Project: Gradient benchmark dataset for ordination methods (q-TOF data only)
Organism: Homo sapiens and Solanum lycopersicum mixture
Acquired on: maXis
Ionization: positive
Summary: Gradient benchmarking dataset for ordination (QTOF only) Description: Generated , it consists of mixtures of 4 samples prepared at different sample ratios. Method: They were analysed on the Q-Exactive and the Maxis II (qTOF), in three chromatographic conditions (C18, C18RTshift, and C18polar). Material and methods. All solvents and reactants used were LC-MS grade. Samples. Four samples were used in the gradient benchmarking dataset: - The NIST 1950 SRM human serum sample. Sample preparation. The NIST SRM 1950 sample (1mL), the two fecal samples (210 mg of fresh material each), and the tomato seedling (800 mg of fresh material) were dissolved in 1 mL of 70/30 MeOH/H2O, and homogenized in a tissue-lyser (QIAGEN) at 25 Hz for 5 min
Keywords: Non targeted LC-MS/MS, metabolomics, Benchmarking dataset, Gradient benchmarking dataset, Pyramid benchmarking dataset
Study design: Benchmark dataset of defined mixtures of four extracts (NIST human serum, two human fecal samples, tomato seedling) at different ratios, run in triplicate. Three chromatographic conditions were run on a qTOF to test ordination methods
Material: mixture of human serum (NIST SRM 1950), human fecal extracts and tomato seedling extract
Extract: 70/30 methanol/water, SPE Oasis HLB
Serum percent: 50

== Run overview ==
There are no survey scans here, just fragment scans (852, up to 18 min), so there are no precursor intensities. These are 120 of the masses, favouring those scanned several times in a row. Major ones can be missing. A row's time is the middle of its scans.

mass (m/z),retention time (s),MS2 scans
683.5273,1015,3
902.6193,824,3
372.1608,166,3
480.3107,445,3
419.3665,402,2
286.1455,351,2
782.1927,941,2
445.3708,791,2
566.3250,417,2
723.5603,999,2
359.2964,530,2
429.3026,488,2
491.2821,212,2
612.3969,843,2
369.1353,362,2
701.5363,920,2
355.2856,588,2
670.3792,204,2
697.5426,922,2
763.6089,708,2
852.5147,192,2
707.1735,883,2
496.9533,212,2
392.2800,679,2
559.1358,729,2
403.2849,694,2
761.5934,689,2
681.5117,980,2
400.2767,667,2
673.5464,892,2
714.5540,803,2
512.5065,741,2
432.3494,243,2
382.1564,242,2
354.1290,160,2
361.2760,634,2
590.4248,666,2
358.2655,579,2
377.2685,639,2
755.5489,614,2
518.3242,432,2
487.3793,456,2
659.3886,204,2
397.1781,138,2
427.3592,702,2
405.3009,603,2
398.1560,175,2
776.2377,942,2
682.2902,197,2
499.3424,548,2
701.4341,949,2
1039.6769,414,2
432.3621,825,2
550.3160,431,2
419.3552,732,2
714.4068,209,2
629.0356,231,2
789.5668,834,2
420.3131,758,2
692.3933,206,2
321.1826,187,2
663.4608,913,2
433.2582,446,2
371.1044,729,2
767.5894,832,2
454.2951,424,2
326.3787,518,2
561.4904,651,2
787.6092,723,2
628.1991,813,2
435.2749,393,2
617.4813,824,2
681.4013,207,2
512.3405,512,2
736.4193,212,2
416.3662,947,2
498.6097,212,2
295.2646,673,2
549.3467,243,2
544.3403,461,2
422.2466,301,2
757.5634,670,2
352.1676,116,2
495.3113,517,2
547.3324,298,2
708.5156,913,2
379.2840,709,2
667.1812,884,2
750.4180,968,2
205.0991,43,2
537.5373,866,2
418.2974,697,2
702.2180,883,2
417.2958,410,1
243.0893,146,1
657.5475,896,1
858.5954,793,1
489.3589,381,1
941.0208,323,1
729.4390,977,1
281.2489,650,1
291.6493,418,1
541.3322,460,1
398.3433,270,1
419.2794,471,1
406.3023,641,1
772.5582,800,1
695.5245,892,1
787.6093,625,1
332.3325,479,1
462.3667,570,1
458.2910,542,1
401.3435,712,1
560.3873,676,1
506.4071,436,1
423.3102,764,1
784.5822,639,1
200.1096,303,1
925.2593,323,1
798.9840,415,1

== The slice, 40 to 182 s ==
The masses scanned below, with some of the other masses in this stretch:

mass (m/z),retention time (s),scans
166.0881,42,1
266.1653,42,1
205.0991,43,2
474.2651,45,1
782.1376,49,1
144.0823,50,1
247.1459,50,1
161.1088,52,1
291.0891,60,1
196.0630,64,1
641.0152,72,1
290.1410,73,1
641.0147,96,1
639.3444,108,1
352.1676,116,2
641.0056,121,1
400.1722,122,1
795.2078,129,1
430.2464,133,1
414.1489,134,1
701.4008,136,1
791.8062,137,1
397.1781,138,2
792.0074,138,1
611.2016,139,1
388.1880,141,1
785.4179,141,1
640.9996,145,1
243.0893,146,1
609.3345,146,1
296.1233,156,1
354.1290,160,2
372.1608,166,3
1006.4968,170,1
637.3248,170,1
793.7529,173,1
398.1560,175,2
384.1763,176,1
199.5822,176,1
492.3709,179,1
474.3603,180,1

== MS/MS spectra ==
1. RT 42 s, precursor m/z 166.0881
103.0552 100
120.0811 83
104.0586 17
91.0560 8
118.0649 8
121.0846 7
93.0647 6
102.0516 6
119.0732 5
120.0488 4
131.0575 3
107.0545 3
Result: Tentatively Phenylalanine, NC(Cc1ccccc1)C(=O)O or a related isomer (C9H11NO2, [M+H]+). (p = 0.53).
Chance of each structure for C9H11NO2 [M+H]+:
Phenylalanine, NC(Cc1ccccc1)C(=O)O (0.35)
other (0.65)
Annotated peaks:
120.0811 = C8H10N+
118.0649 = C8H8N+
103.0552 = C8H7+

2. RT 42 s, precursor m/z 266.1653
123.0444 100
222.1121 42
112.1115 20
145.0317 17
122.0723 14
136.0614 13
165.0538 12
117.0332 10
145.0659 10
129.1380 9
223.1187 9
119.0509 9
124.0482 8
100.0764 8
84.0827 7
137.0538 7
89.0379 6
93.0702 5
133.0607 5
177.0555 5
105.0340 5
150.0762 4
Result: Fragments with one fitting formula: 129.1380 C7H17N2+, 112.1115 C7H14N+, 100.0764 C5H10NO+, 93.0702 C7H9+.

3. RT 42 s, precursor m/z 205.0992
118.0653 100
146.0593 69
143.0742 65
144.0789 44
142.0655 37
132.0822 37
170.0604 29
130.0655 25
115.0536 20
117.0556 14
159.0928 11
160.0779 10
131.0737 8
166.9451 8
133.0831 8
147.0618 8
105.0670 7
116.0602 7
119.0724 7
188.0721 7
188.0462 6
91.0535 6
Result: Likely Tryptophan, NC(Cc1c[nH]c2ccccc12)C(=O)O (C11H12N2O2, [M+H]+). (p = 0.71). Likely class: Indoles and derivatives.
Chance of each structure for C11H12N2O2 [M+H]+:
Tryptophan, NC(Cc1c[nH]c2ccccc12)C(=O)O (0.71)
other (0.29)
Annotated peaks:
170.0604 = C11H8NO+
159.0928 = C10H11N2+ tryptophan immonium
146.0593 = C9H8NO+
142.0655 = C10H8N+
130.0655 = C9H8N+ indolylmethyl (quinolinium)
118.0653 = C8H8N+ from *c1c[nH]c2ccccc12
115.0536 = C9H7+
105.0670 = C3H9N2O2+
91.0535 = C7H7+

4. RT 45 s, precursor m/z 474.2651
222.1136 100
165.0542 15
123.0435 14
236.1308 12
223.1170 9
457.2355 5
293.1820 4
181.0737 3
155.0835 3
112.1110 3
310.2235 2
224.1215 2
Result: Likely Di-dihydrocaffeoyl spermidine, O=C(CCc1ccc(O)c(O)c1)NCCCCNCCCNC(=O)CCc1ccc(O)c(O)c1 (C25H35N3O6, [M+H]+). (p = 0.81). Likely class: Phenols.
Chance of each structure for C25H35N3O6 [M+H]+:
Di-dihydrocaffeoyl spermidine, O=C(CCc1ccc(O)c(O)c1)NCCCCNCCCNC(=O)CCc1ccc(O)c(O)c1 (0.81)
NCCCCN(CCCNC(=O)CCc1ccc(O)c(O)c1)C(=O)CCc1ccc(O)c(O)c1 (0.06)
NCCCNCCCCN(C(=O)CCc1ccc(O)c(O)c1)C(=O)CCc1ccc(O)c(O)c1 (0.03)
NCCCN(CCCCNC(=O)CCc1ccc(O)c(O)c1)C(=O)CCc1ccc(O)c(O)c1 (0.03)
other (0.07)
Annotated peaks:
457.2355 = C25H33N2O6+
236.1308 = C16H16N2+•
222.1136 = C12H16NO3+ from *CCCNC(=O)CCc1ccc(O)c(O)c1
165.0542 = C9H9O3+ from *C(=O)CCc1ccc(O)c(O)c1
123.0435 = C7H7O2+ from *Cc1ccc(O)c(O)c1

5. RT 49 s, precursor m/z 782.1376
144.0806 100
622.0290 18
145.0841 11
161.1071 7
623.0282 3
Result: Fragments with one fitting formula: 161.1071 C10H13N2+, 144.0806 C10H10N+.

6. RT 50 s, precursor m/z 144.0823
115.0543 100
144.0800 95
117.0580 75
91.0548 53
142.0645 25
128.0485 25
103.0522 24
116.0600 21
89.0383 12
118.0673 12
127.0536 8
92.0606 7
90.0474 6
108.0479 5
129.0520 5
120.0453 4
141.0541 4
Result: Ion formula C10H10N+; adduct and structure open. (p = 1.00). Likely class: Indoles and derivatives.
Annotated peaks:
144.0800 = precursor
128.0485 = C9H6N+
127.0536 = C10H7+
117.0580 = C8H7N+•
115.0543 = C9H7+
91.0548 = C7H7+
89.0383 = C7H5+

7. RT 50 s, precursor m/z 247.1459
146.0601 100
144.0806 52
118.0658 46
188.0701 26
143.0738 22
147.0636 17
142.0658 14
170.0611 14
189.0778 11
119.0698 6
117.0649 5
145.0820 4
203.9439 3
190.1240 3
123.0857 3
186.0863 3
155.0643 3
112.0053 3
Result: Ion formula C14H19N2O2+; adduct and structure open. (p = 1.00). Likely class: Carboxylic acids and derivatives.
Annotated peaks:
189.0778 = C11H11NO2+•
188.0701 = C11H10NO2+
170.0611 = C11H8NO+
146.0601 = C9H8NO+
144.0806 = C10H10N+
143.0738 = C10H9N+•
142.0658 = C10H8N+
118.0658 = C8H8N+
117.0649 = C4H9N2O2+

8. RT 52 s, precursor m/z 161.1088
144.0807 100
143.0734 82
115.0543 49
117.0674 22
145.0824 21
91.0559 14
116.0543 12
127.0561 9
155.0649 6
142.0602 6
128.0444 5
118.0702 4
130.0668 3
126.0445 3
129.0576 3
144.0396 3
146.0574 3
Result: Likely Tryptamine, NCCc1c[nH]c2ccccc12 (C10H12N2, [M+H]+). (p = 0.83). Likely class: Indoles and derivatives.
Chance of each structure for C10H12N2 [M+H]+:
Tryptamine, NCCc1c[nH]c2ccccc12 (0.83)
other (0.17)
Annotated peaks:
144.0807 = C10H10N+
143.0734 = C10H9N+•
115.0543 = C9H7+

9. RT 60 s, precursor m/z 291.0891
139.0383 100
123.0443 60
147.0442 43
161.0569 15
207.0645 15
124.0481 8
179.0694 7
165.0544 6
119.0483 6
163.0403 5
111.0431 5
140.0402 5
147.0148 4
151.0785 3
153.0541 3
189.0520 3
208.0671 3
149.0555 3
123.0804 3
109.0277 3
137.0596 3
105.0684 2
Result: Level 2: epicatechin | C15H14O6 | [M+H]+ | c1cc(O)c(O)cc1C1Oc2cc(O)cc(O)c2CC1O The isomer 3`,4,4`,5,7-Pentahydroxyflavan (Oc1cc(O)c2c(c1)OC(c1ccc(O)c(O)c1)CC2O) fits about as well. Belongs to Phenylpropanoids and polyketides > Flavonoids.
Annotated peaks:
207.0645 = C11H11O4+
179.0694 = C10H11O3+
165.0544 = C9H9O3+
147.0442 = C9H7O2+
139.0383 = C7H7O3+
123.0443 = C7H7O2+
119.0483 = C8H7O+

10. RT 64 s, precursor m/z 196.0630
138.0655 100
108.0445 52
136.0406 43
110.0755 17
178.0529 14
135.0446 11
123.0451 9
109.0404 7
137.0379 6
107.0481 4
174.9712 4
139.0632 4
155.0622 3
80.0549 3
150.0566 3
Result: Ion formula C9H10NO4+; adduct and structure open.

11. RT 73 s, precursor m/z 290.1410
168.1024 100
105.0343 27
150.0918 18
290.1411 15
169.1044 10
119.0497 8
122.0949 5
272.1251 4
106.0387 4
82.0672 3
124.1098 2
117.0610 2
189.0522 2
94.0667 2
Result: Tentative composition C16H20NO4+. The call may need more than this one scan. (p = 0.59).
Chance of each structure for C16H19NO4 [M+H]+:
Benzoylecgonine, CN1C2CCC1C(C(=O)O)C(OC(=O)c1ccccc1)C2 (0.13)
Norcocaine, COC(=O)C1C2CCC(CC1OC(=O)c1ccccc1)N2 (0.04)
other (0.83)
Annotated peaks:
290.1411 = precursor
168.1024 = C9H14NO2+
150.0918 = C9H12NO+
119.0497 = C8H7O+
105.0343 = C7H5O+

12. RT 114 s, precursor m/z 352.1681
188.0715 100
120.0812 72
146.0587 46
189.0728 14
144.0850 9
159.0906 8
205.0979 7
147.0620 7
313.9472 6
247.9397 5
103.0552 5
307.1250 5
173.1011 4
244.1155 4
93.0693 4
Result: [M+H]+ of C20H21N3O3: H-phe-trp-oh, NC(Cc1ccccc1)C(=O)NC(Cc1c[nH]c2ccccc12)C(=O)O, or an isomer much like it. (p = 0.92). Likely class: Carboxylic acids and derivatives. This scan alone may not settle the call.
Annotated peaks:
205.0979 = C11H13N2O2+
188.0715 = C11H10NO2+
120.0812 = C8H10N+
103.0552 = C8H7+
93.0693 = C7H9+

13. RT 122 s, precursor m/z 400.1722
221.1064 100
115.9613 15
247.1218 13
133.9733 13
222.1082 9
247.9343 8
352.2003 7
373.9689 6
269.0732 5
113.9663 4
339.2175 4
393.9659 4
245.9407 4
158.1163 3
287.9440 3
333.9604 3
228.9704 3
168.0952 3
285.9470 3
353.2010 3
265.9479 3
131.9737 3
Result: Likely Quetiapine Sulfoxide, [O-][S+]1c2ccccc2N=C(N2CCN(CCOCCO)CC2)c2ccccc21 (C21H25N3O3S, [M+H]+). (p = 0.73). Likely class: Benzothiazepines. This scan alone may not settle the call.
Chance of each structure for C21H25N3O3S [M+H]+:
Quetiapine Sulfoxide, [O-][S+]1c2ccccc2N=C(N2CCN(CCOCCO)CC2)c2ccccc21 (0.73)
[O-][N+]1(CCOCCO)CCN(C2=Nc3ccccc3Sc3ccccc32)CC1 (0.06)
other (0.21)
Annotated peaks:
352.2003 = C21H26N3O2+
269.0732 = C15H13N2OS+
247.1218 = C17H15N2+
221.1064 = C15H13N2+

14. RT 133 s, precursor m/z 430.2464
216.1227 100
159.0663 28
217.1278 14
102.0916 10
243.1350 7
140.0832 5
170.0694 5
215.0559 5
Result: Likely COC(=O)CCC(=O)OCCN1C(C)(C)CC(OC(=O)CCC(=O)OC)CC1(C)C (C21H35NO8, [M+H]+). (p = 0.75).
Chance of each structure for C21H35NO8 [M+H]+:
COC(=O)CCC(=O)OCCN1C(C)(C)CC(OC(=O)CCC(=O)OC)CC1(C)C (0.75)
other (0.25)
Annotated peaks:
216.1227 = C10H18NO4+
215.0559 = C9H11O6+
159.0663 = C7H11O4+ from *CCOC(=O)CCC(=O)OC
102.0916 = C5H12NO+

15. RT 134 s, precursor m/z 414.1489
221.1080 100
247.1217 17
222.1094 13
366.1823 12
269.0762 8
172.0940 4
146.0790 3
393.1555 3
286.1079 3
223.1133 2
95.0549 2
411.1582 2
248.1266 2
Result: Ion C21H24N3O4S+, likely [M+H]+ of C21H23N3O4S; structure open. (p = 0.95). Likely class: Benzothiazepines.
Chance of each structure for C21H23N3O4S [M+H]+:
O=C(O)COCCN1CCN(C2=Nc3ccccc3S(=O)c3ccccc32)CC1 (in silico) (0.20)
other (0.80)
Annotated peaks:
366.1823 = C21H24N3O3+
269.0762 = C15H13N2OS+
247.1217 = C17H15N2+
221.1080 = C15H13N2+

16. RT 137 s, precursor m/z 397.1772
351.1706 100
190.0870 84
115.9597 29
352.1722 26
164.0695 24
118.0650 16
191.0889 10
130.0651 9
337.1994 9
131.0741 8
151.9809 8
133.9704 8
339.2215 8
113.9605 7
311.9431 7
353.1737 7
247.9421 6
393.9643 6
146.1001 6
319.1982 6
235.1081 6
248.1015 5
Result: [M+H]+ of C22H24N2O5: Benazeprilat, O=C(O)CN1C(=O)C(NC(CCc2ccccc2)C(=O)O)CCc2ccccc21, or an isomer much like it. (p = 0.94). Likely class: Carboxylic acids and derivatives.
Chance of each structure for C22H24N2O5 [M+H]+:
Benazeprilat, O=C(O)CN1C(=O)C(NC(CCc2ccccc2)C(=O)O)CCc2ccccc21 (0.41)
CC1(NC(CCc2ccccc2)C(=O)O)Cc2ccccc2N(CC(=O)O)C1=O (0.06)
other (0.53)
Annotated peaks:
351.1706 = C21H23N2O3+
235.1081 = C12H15N2O3+
190.0870 = C11H12NO2+
164.0695 = C9H10NO2+
130.0651 = C9H8N+
118.0650 = C8H8N+

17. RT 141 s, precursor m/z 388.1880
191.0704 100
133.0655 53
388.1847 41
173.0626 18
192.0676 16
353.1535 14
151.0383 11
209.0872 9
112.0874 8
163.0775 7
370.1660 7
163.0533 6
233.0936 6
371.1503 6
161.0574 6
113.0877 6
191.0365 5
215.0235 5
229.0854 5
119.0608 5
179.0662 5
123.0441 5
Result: Ion C20H26N3O5+, likely [M+H]+ of C20H25N3O5; structure open. (p = 0.80).
Annotated peaks:
388.1847 = precursor
233.0936 = C12H13N2O3+
229.0854 = C14H13O3+
192.0676 = C13H8N2+•
191.0704 = C11H11O3+
179.0662 = C5H11N2O5+
163.0533 = C13H7+
151.0383 = C8H7O3+
133.0655 = C9H9O+
123.0441 = C7H7O2+
119.0608 = C7H7N2+
112.0874 = C5H10N3+

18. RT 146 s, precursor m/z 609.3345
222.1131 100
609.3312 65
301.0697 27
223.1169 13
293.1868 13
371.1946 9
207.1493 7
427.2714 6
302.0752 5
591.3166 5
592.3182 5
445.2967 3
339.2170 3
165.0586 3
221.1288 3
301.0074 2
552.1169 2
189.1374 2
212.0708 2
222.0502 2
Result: Tentative composition C33H45N4O7+. (p = 0.54).
Annotated peaks:
609.3312 = precursor
591.3166 = C33H43N4O6+
301.0697 = C16H13O6+
293.1868 = C16H25N2O3+
222.1131 = C12H16NO3+
207.1493 = C12H19N2O+

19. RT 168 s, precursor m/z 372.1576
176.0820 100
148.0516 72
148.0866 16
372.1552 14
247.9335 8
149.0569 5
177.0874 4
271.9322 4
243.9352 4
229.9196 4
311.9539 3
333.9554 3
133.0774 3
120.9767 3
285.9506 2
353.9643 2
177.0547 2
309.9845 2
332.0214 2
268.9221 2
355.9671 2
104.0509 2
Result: Fragments with one fitting formula: 148.0866 C8H10N3+. Candidate ion formulas, none certain: C19H22N3O5+ 0.38.

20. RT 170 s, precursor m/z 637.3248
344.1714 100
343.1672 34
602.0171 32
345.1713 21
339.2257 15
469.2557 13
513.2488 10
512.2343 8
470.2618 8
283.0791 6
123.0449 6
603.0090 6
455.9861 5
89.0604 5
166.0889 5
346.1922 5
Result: Fragments with one fitting formula: 123.0449 C7H7O2+, 89.0604 C4H9O2+.

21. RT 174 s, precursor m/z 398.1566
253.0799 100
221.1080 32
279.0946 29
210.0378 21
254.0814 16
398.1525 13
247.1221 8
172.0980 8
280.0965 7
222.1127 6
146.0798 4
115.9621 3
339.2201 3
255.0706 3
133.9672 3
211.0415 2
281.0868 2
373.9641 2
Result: Likely O=C(O)COCCN1CCN(C2=Nc3ccccc3Sc3ccccc32)CC1 (C21H23N3O3S, [M+H]+). (p = 0.72). Likely class: Benzothiazepines.
Chance of each structure for C21H23N3O3S [M+H]+:
O=C(O)COCCN1CCN(C2=Nc3ccccc3Sc3ccccc32)CC1 (0.72)
other (0.28)
Annotated peaks:
398.1525 = precursor
279.0946 = C17H15N2S+
253.0799 = C15H13N2S+
247.1221 = C17H15N2+
221.1080 = C15H13N2+
210.0378 = C13H8NS+ from *C1=Nc2ccccc2Sc2ccccc21
172.0980 = C8H14NO3+

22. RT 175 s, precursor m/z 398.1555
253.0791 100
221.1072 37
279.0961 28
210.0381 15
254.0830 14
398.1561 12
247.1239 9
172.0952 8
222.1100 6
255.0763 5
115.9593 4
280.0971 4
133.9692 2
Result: Likely O=C(O)COCCN1CCN(C2=Nc3ccccc3Sc3ccccc32)CC1 (C21H23N3O3S, [M+H]+). (p = 0.73). Likely class: Benzothiazepines.
Chance of each structure for C21H23N3O3S [M+H]+:
O=C(O)COCCN1CCN(C2=Nc3ccccc3Sc3ccccc32)CC1 (0.73)
other (0.27)
Annotated peaks:
398.1561 = precursor
279.0961 = C17H15N2S+
255.0763 = C14H11N2O3+
253.0791 = C15H13N2S+
247.1239 = C17H15N2+
221.1072 = C15H13N2+
210.0381 = C13H8NS+ from *C1=Nc2ccccc2Sc2ccccc21

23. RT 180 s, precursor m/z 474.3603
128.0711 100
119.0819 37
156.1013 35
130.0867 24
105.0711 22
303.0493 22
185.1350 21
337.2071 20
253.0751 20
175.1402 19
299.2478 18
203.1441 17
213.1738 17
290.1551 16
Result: Fragments with one fitting formula: 130.0867 C6H12NO2+, 128.0711 C6H10NO2+.

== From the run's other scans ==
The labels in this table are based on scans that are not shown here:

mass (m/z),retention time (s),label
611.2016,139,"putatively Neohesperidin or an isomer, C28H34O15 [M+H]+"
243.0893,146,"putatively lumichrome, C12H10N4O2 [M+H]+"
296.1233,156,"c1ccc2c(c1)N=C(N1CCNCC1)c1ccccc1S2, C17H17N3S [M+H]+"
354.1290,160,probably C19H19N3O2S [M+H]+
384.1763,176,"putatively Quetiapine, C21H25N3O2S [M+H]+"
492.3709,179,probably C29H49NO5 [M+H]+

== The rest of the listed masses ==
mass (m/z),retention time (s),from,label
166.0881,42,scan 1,"tentatively Phenylalanine or an isomer, C9H11NO2 [M+H]+"
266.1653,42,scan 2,unassigned
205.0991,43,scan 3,"likely Tryptophan, C11H12N2O2 [M+H]+"
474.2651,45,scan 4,"likely Di-dihydrocaffeoyl spermidine, C25H35N3O6 [M+H]+"
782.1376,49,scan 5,unassigned
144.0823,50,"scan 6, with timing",probably [M+H-NH3]+ of the molecule that gives 161.1088 (likely Tryptamine)
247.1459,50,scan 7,C14H19N2O2+
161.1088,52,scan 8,"likely Tryptamine, C10H12N2 [M+H]+"
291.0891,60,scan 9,"putatively epicatechin or an isomer, C15H14O6 [M+H]+"
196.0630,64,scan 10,probably C9H10NO4+
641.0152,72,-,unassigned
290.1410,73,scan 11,tentatively C16H20NO4+
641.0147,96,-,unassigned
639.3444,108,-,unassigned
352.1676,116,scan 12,"likely H-phe-trp-oh or an isomer, C20H21N3O3 [M+H]+"
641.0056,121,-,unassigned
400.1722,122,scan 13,"likely Quetiapine Sulfoxide, C21H25N3O3S [M+H]+"
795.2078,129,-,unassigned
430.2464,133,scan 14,"likely COC(=O)CCC(=O)OCCN1C(C)(C)CC(OC(=O)CCC(=O)OC)CC1(C)C, C21H35NO8 [M+H]+, usually a lab contaminant"
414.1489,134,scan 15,probably C21H23N3O4S [M+H]+
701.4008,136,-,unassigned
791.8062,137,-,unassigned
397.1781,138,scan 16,"Benazeprilat or an isomer, C22H24N2O5 [M+H]+"
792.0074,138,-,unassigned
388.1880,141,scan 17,probably C20H25N3O5 [M+H]+
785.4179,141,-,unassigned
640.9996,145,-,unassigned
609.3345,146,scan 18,tentatively C33H45N4O7+
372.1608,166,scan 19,unassigned
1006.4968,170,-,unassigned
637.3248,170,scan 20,unassigned
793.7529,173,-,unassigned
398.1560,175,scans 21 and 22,"likely O=C(O)COCCN1CCN(C2=Nc3ccccc3Sc3ccccc32)CC1, C21H23N3O3S [M+H]+"
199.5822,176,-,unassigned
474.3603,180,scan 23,unassigned

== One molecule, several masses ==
- At 52 s, 2 masses probably come from one molecule, likely Tryptamine (C10H12N2): 161.1088 [M+H]+ and 144.0823 [M+H-NH3]+.